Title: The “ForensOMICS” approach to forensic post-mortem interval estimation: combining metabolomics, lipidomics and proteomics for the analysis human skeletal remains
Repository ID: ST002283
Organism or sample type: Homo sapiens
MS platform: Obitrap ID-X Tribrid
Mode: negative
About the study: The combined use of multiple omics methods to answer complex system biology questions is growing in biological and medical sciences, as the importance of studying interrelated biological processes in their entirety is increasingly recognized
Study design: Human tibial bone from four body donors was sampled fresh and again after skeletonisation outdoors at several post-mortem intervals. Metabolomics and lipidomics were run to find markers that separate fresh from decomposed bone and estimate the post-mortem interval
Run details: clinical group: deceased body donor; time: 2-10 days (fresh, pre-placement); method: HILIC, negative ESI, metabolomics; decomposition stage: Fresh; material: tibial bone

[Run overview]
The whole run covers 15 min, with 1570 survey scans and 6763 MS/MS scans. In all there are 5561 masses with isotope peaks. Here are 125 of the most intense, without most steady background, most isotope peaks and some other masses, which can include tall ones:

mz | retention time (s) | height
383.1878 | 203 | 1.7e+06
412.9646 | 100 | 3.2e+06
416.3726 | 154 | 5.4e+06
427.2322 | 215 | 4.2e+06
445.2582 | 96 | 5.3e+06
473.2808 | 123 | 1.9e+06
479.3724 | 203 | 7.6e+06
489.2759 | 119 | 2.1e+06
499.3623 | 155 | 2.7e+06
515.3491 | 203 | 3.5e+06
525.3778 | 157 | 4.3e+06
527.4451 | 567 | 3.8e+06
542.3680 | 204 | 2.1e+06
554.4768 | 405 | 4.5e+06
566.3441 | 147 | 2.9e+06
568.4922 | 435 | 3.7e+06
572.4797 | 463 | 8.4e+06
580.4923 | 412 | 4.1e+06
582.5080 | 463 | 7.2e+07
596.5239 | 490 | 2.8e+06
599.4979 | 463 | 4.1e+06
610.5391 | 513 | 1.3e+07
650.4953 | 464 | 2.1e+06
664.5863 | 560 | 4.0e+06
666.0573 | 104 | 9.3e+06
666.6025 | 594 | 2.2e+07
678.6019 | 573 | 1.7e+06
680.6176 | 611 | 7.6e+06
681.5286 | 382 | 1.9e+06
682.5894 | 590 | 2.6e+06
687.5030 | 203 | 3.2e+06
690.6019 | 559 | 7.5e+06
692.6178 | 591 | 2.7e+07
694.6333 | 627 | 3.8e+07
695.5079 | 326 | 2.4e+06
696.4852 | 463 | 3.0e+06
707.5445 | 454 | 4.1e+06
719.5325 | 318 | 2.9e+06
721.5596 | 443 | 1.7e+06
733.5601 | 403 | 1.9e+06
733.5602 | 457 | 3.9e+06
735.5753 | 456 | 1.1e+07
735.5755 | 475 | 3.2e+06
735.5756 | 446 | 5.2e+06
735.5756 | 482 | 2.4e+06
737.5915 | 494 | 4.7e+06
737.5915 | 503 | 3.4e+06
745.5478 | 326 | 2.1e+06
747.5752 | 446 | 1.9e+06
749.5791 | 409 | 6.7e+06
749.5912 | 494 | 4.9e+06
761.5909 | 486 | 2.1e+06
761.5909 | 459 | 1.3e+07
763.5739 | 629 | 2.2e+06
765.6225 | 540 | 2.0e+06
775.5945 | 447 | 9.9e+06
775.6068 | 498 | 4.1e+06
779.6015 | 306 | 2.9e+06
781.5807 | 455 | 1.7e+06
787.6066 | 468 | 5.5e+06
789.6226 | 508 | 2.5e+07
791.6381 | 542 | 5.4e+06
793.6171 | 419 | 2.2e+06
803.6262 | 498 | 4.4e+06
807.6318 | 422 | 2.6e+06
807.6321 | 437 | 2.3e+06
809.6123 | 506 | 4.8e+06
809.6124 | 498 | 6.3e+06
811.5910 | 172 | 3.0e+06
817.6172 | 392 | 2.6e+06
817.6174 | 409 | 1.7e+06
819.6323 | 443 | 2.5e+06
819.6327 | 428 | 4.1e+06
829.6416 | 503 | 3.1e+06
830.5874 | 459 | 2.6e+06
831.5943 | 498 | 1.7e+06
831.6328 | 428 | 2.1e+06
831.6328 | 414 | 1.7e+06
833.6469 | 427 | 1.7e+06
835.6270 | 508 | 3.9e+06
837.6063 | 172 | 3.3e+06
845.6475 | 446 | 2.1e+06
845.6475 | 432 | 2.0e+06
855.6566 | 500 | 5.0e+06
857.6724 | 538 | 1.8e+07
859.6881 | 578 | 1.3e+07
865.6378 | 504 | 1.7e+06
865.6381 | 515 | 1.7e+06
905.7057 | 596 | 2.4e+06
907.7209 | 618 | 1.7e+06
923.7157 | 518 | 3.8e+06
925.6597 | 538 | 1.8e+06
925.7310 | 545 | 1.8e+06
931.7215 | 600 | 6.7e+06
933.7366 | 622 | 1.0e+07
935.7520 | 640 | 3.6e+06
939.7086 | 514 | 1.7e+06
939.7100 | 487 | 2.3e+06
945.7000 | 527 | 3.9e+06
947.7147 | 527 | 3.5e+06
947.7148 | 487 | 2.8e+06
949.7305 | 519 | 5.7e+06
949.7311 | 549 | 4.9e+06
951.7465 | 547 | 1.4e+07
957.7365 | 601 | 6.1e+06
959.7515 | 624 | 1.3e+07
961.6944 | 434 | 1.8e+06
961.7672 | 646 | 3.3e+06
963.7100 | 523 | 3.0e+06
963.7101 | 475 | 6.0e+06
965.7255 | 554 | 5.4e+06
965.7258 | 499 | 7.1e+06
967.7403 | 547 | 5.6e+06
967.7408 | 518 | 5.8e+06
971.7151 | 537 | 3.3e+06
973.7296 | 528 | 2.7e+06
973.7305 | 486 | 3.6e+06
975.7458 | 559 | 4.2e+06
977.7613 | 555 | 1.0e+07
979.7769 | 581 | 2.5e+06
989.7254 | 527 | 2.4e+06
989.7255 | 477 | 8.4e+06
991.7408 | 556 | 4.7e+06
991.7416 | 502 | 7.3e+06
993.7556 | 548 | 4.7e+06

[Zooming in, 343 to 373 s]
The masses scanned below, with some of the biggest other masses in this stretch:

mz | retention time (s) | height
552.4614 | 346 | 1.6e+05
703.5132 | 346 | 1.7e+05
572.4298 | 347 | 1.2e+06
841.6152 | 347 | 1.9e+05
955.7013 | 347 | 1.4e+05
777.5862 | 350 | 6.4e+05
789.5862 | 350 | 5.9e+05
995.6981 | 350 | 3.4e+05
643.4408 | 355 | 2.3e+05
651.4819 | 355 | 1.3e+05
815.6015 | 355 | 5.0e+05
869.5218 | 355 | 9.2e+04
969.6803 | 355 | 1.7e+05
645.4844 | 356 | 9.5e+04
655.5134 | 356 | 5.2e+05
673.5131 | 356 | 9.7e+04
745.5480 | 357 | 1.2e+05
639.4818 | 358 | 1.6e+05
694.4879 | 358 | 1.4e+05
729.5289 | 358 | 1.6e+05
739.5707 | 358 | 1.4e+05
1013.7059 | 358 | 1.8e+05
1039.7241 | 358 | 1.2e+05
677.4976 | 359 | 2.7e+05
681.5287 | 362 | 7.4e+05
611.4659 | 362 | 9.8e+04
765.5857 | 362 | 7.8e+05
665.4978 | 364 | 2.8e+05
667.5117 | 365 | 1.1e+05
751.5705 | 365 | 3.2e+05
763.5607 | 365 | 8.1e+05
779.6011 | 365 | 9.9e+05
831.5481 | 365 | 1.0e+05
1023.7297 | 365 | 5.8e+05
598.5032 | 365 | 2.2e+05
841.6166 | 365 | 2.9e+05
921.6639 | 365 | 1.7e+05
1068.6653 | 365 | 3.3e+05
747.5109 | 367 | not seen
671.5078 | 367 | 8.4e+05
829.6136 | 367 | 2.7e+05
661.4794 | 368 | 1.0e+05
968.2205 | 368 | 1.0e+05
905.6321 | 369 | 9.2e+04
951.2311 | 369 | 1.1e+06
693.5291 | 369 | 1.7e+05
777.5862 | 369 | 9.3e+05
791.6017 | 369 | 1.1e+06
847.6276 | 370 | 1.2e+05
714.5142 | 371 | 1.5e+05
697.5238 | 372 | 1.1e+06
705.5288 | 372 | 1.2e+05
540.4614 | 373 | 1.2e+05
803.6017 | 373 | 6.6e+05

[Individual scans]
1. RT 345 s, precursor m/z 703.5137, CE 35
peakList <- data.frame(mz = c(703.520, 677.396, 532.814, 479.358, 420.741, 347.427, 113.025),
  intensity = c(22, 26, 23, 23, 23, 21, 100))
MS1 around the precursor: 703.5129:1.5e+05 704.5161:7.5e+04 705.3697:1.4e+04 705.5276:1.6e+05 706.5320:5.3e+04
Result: Formula candidates: C42H71O8-, score 0.13. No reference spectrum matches.

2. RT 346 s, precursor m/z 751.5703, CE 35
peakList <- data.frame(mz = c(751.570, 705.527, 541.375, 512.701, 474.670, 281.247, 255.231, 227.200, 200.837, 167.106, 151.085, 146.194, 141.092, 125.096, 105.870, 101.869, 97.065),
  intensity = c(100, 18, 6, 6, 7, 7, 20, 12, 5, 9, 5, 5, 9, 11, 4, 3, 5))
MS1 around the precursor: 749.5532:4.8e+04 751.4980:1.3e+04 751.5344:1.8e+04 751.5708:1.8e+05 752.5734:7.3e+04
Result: Tentative composition C44H79O9-. A better scan would help confirm this.
Peaks: 97.065 C6H9O-; 125.096 C8H13O-; 141.092 C8H13O2-; 167.106 C10H15O2-; 227.200 C14H27O2-; 255.231 C16H31O2-; 281.247 C18H33O2-; 541.375 C30H53O8-; 705.527 C42H73O8-; 751.570 precursor

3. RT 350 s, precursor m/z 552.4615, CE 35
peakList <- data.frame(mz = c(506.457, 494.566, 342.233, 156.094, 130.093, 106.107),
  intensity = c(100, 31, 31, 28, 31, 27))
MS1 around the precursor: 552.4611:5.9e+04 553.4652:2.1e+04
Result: Tentative composition C33H62NO5-.
Peaks: 506.457 C32H60NO3-

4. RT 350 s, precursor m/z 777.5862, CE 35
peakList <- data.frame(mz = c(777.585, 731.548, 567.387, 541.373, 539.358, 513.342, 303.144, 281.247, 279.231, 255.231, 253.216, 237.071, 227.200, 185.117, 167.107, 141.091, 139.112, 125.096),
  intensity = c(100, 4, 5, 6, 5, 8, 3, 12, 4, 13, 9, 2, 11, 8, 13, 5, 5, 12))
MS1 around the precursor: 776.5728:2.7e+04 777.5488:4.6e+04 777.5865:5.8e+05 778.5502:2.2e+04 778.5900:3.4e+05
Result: Tentative composition C46H81O9-.
Peaks: 125.096 C8H13O-; 139.112 C9H15O-; 141.091 C8H13O2-; 167.107 C10H15O2-; 185.117 C10H17O3-; 227.200 C14H27O2-; 253.216 C16H29O2-; 255.231 C16H31O2-; 279.231 C18H31O2-; 281.247 C18H33O2-; 303.144 C14H23O7-; 513.342 C28H49O8-; 539.358 C30H51O8-; 541.373 C30H53O8-; 567.387 C32H55O8-; 731.548 C44H75O8-; 777.585 precursor

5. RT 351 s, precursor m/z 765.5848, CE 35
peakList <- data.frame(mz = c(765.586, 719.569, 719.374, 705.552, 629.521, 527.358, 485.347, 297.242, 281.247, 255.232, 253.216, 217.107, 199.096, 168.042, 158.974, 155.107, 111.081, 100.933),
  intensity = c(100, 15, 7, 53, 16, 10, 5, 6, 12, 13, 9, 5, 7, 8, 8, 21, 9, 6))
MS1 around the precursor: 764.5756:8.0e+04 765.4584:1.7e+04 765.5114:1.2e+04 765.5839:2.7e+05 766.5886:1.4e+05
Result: Tentative composition C45H81O9-. A better scan would help confirm this.

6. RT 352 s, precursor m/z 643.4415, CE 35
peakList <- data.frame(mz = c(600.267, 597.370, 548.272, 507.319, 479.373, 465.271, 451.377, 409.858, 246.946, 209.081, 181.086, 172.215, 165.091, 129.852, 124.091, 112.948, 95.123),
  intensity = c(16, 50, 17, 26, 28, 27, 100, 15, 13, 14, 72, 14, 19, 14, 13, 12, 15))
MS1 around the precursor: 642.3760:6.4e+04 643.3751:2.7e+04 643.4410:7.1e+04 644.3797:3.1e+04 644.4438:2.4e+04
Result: Tentative composition C35H63O10-.
Peaks: 165.091 C10H13O2-; 181.086 C10H13O3-; 209.081 C11H13O4-; 451.377 C28H51O4-; 465.271 C22H41O10-; 479.373 C29H51O5-; 507.319 C25H47O10-

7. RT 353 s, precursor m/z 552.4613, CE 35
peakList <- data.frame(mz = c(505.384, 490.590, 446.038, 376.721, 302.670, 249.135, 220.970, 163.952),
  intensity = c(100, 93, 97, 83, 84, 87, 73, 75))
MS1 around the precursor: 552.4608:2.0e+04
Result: Tentative composition C33H62NO5-. A better scan would help confirm this. Some main peaks are unassigned, so the spectrum may be mixed.

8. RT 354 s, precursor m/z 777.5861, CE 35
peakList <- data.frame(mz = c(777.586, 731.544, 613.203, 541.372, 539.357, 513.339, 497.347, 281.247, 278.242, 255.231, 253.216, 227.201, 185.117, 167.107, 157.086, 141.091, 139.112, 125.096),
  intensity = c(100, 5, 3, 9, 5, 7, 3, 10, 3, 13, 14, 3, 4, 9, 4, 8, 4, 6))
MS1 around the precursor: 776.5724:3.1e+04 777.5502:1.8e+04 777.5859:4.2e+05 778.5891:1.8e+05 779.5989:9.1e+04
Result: Tentative composition C46H81O9-.
Peaks: 125.096 C8H13O-; 139.112 C9H15O-; 141.091 C8H13O2-; 157.086 C8H13O3-; 167.107 C10H15O2-; 185.117 C10H17O3-; 227.201 C14H27O2-; 253.216 C16H29O2-; 255.231 C16H31O2-; 281.247 C18H33O2-; 497.347 C28H49O7-; 513.339 C28H49O8-; 539.357 C30H51O8-; 541.372 C30H53O8-; 731.544 C44H75O8-; 777.586 precursor

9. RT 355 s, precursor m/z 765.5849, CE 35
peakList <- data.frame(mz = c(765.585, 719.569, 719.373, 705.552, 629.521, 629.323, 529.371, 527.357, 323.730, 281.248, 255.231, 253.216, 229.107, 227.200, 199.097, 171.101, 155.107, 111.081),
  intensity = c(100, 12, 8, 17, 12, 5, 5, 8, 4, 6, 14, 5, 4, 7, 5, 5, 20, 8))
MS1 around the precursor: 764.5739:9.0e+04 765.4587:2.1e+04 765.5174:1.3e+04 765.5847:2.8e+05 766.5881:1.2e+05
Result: Tentative composition C45H81O9-. A better scan would help confirm this.
Peaks: 111.081 C7H11O-; 155.107 C9H15O2-; 171.101 C9H15O3-; 199.097 C10H15O4-; 227.200 C14H27O2-; 229.107 C11H17O5-; 253.216 C16H29O2-; 255.231 C16H31O2-; 281.248 C18H33O2-; 527.357 C29H51O8-; 529.371 C29H53O8-; 765.585 precursor

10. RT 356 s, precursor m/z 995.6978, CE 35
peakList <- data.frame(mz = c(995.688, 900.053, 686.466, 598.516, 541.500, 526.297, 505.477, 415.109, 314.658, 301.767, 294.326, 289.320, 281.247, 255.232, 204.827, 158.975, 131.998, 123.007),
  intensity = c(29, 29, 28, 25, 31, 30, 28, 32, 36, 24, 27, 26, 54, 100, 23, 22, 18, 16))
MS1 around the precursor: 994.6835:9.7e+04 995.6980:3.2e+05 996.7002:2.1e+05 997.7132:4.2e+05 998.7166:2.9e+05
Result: Tentatively the lipid PI O-47:5 (C56H101O12P, [M-H]-). A better scan would help confirm this.
Peaks: 255.232 C16H31O2-; 281.247 C18H33O2-; 995.688 precursor

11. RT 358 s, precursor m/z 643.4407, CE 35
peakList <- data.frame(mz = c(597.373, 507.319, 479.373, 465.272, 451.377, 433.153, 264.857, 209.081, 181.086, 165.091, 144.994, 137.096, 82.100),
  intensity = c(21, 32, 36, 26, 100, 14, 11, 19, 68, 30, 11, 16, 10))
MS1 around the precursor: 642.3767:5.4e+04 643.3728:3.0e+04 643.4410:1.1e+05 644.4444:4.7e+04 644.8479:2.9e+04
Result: Tentative composition C35H63O10-.
Peaks: 137.096 C9H13O-; 165.091 C10H13O2-; 181.086 C10H13O3-; 209.081 C11H13O4-; 451.377 C28H51O4-; 465.272 C22H41O10-; 479.373 C29H51O5-; 507.319 C25H47O10-

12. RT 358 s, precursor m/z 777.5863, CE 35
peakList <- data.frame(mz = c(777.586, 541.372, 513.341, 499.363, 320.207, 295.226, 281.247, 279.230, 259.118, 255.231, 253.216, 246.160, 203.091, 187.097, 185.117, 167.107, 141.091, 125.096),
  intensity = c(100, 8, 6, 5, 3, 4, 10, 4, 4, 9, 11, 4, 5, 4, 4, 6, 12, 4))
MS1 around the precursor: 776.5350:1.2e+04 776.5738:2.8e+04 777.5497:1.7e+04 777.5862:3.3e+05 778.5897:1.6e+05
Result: Tentative composition C46H81O9-.
Peaks: 125.096 C8H13O-; 141.091 C8H13O2-; 167.107 C10H15O2-; 185.117 C10H17O3-; 187.097 C9H15O4-; 203.091 C9H15O5-; 253.216 C16H29O2-; 255.231 C16H31O2-; 259.118 C12H19O6-; 279.230 C18H31O2-; 281.247 C18H33O2-; 295.226 C18H31O3-; 499.363 C28H51O7-; 513.341 C28H49O8-; 541.372 C30H53O8-; 777.586 precursor

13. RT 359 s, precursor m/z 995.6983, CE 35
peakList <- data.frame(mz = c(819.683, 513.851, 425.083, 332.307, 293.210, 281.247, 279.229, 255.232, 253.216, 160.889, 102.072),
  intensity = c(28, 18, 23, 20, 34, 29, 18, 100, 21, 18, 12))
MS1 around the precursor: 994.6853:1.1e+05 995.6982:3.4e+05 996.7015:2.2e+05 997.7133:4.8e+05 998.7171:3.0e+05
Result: Tentatively the lipid PI O-47:5 (C56H101O12P, [M-H]-). A better scan would help confirm this.
Peaks: 253.216 C16H29O2-; 255.232 C16H31O2-; 279.229 C18H31O2-; 281.247 C18H33O2-; 293.210 C18H29O3-

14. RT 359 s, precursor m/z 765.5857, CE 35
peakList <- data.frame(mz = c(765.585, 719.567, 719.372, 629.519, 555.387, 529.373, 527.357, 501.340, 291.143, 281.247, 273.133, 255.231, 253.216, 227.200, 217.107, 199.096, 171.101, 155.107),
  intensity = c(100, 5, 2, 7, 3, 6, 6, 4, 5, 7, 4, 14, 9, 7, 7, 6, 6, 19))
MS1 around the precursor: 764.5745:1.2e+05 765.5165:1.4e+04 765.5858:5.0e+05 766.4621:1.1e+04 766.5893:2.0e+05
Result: Tentative composition C45H81O9-.
Peaks: 155.107 C9H15O2-; 171.101 C9H15O3-; 199.096 C10H15O4-; 217.107 C10H17O5-; 227.200 C14H27O2-; 253.216 C16H29O2-; 255.231 C16H31O2-; 273.133 C13H21O6-; 281.247 C18H33O2-; 291.143 C13H23O7-; 501.340 C27H49O8-; 527.357 C29H51O8-; 529.373 C29H53O8-; 555.387 C31H55O8-; 629.519 C40H69O5-; 765.585 precursor

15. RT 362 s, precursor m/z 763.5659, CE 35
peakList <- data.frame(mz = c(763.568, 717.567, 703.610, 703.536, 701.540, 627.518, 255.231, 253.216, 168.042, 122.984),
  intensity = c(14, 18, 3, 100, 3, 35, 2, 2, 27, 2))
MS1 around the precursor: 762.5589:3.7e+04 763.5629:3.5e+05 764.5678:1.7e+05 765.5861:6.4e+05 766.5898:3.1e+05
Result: Tentatively the lipid SM 34:1;O3 (C39H79N2O7P, [M+HCOO]-). A better scan would help confirm this.
Peaks: 168.042 C4H11NO4P-; 703.536 C38H76N2O7P-

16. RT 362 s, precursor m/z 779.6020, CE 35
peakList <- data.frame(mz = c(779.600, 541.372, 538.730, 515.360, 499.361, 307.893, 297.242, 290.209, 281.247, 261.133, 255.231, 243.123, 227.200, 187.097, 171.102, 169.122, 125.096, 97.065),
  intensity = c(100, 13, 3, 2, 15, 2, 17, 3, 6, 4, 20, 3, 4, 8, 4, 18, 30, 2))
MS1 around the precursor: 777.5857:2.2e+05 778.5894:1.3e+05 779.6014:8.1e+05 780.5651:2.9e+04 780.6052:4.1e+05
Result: Tentative composition C46H83O9-.
Peaks: 97.065 C6H9O-; 125.096 C8H13O-; 169.122 C10H17O2-; 171.102 C9H15O3-; 187.097 C9H15O4-; 227.200 C14H27O2-; 243.123 C12H19O5-; 255.231 C16H31O2-; 261.133 C12H21O6-; 281.247 C18H33O2-; 297.242 C18H33O3-; 499.361 C28H51O7-; 515.360 C28H51O8-; 541.372 C30H53O8-; 779.600 precursor

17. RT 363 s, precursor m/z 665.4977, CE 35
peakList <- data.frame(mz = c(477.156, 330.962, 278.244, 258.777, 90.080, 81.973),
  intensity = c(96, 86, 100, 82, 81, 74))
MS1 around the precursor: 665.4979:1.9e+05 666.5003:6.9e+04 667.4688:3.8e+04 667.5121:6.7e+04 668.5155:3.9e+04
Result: Tentative composition C39H69O8-. This ion alone may not settle the call. Some main peaks are unassigned, so the spectrum may be mixed.

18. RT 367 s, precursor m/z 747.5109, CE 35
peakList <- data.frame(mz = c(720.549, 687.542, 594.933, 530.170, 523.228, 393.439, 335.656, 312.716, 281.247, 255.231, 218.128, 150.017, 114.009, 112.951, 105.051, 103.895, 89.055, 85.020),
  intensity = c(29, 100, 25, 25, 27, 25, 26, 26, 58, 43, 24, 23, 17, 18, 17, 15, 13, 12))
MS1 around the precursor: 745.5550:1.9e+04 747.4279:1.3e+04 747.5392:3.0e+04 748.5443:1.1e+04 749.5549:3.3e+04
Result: Tentative composition C40H76O10P-. A better scan would help confirm this.

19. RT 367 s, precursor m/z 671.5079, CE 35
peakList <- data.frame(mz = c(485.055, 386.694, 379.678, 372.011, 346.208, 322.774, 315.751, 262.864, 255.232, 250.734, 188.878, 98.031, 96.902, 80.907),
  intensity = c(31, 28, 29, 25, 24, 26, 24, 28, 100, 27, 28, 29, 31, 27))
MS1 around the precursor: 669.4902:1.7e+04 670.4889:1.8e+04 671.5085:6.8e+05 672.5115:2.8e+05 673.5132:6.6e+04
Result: Reads as inorganic or metal-containing ion.

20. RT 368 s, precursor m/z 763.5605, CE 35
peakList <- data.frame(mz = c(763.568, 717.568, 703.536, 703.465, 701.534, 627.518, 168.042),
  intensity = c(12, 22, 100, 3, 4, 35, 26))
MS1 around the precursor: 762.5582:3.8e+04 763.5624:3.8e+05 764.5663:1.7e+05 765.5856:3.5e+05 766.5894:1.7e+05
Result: Probably SM 34:1;O3, C39H79N2O7P, as [M+HCOO]-. A better scan would help confirm this.
Peaks: 168.042 C4H11NO4P-; 703.536 C38H76N2O7P-

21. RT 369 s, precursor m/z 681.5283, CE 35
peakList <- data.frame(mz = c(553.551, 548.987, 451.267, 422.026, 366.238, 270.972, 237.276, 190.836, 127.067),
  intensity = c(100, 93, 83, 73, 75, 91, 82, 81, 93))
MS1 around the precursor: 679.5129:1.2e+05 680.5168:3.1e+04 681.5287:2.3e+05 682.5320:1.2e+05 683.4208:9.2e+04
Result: Composition C40H73O8-; not identified further. A better scan would help confirm this. Some main peaks are unassigned, so the spectrum may be mixed.

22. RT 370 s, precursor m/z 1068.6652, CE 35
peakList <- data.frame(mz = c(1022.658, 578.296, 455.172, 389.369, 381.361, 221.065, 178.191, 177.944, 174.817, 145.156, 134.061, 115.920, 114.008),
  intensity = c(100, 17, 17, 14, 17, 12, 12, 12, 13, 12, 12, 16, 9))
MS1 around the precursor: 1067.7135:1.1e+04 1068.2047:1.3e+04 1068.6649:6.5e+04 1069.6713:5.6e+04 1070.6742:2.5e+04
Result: Tentative composition C53H98NO20-. A better scan would help confirm this.
Peaks: 134.061 C8H8NO-; 221.065 C8H13O7-; 1022.658 C52H96NO18-

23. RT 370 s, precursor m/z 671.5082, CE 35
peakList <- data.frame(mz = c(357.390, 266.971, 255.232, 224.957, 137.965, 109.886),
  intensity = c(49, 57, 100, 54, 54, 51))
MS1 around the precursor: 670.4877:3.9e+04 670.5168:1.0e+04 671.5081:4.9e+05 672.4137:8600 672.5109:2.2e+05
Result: Reads as inorganic or metal-containing ion.

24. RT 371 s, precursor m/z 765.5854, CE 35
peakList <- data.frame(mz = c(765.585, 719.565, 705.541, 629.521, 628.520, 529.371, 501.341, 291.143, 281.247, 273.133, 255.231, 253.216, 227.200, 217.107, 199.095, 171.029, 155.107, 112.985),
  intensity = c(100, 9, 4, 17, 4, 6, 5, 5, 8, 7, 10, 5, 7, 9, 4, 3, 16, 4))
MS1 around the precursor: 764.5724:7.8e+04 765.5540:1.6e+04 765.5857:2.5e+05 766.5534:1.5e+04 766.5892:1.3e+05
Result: Tentative composition C45H81O9-.
Peaks: 155.107 C9H15O2-; 171.029 C7H7O5-; 199.095 C10H15O4-; 217.107 C10H17O5-; 227.200 C14H27O2-; 253.216 C16H29O2-; 255.231 C16H31O2-; 273.133 C13H21O6-; 281.247 C18H33O2-; 291.143 C13H23O7-; 501.341 C27H49O8-; 529.371 C29H53O8-; 765.585 precursor

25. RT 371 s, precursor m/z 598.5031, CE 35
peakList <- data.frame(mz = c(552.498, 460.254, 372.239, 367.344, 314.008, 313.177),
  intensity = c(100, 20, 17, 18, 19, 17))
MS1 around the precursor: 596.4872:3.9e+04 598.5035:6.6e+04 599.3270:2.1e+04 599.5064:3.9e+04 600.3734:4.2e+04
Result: Tentative composition C35H68NO6-.
Peaks: 372.239 C19H34NO6-; 552.498 C34H66NO4-

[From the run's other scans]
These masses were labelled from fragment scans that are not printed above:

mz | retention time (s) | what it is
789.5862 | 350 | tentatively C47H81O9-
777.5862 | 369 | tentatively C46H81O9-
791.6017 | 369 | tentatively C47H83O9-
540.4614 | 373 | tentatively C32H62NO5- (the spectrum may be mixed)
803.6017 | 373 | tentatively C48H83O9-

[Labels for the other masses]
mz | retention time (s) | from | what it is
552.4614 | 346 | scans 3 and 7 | tentatively C33H62NO5-
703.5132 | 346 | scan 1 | no label
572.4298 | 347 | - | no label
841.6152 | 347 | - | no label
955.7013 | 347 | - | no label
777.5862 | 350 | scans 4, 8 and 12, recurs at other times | tentatively C46H81O9- (perhaps background, or a peak's tail)
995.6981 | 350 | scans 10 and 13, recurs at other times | tentatively PI O-47:5, C56H101O12P [M-H]- (perhaps background, or a peak's tail)
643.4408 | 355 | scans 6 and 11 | tentatively C35H63O10-
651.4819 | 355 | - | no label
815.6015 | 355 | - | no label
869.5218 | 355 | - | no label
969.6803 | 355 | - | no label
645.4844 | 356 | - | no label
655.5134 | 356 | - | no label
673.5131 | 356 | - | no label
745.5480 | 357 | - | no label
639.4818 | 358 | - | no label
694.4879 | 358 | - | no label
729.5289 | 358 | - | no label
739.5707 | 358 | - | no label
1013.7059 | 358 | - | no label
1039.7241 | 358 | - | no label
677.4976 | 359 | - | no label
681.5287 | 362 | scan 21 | probably C40H73O8- (the spectrum may be mixed)
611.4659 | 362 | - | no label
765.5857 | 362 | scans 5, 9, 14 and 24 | tentatively C45H81O9-
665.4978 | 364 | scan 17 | tentatively C39H69O8- (the spectrum may be mixed)
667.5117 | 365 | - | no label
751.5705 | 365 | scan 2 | tentatively C44H79O9-
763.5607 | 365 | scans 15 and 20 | likely SM 34:1;O3, C39H79N2O7P [M+HCOO]-
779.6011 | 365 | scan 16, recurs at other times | tentatively C46H83O9- (perhaps background, or a peak's tail)
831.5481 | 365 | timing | probably [M+HCOO+HCOONa]- of the molecule that gives 763.5607 (likely SM 34:1;O3)
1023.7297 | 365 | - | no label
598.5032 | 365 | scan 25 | tentatively C35H68NO6-
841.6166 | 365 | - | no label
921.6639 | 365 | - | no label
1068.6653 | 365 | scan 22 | tentatively C53H98NO20-
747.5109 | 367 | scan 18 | tentatively C40H76O10P- (not in the survey scan, so doubtful)
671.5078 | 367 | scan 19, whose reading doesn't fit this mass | no label
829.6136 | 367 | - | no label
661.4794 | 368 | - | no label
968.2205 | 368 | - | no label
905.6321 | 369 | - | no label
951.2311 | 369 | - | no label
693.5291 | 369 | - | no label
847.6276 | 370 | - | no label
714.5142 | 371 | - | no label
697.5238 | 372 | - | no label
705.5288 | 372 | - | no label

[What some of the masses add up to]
- At 365 s, 2 masses probably come from one molecule, likely SM 34:1;O3 (C39H79N2O7P): 763.5607 [M+HCOO]- and 831.5481 [M+HCOO+HCOONa]-.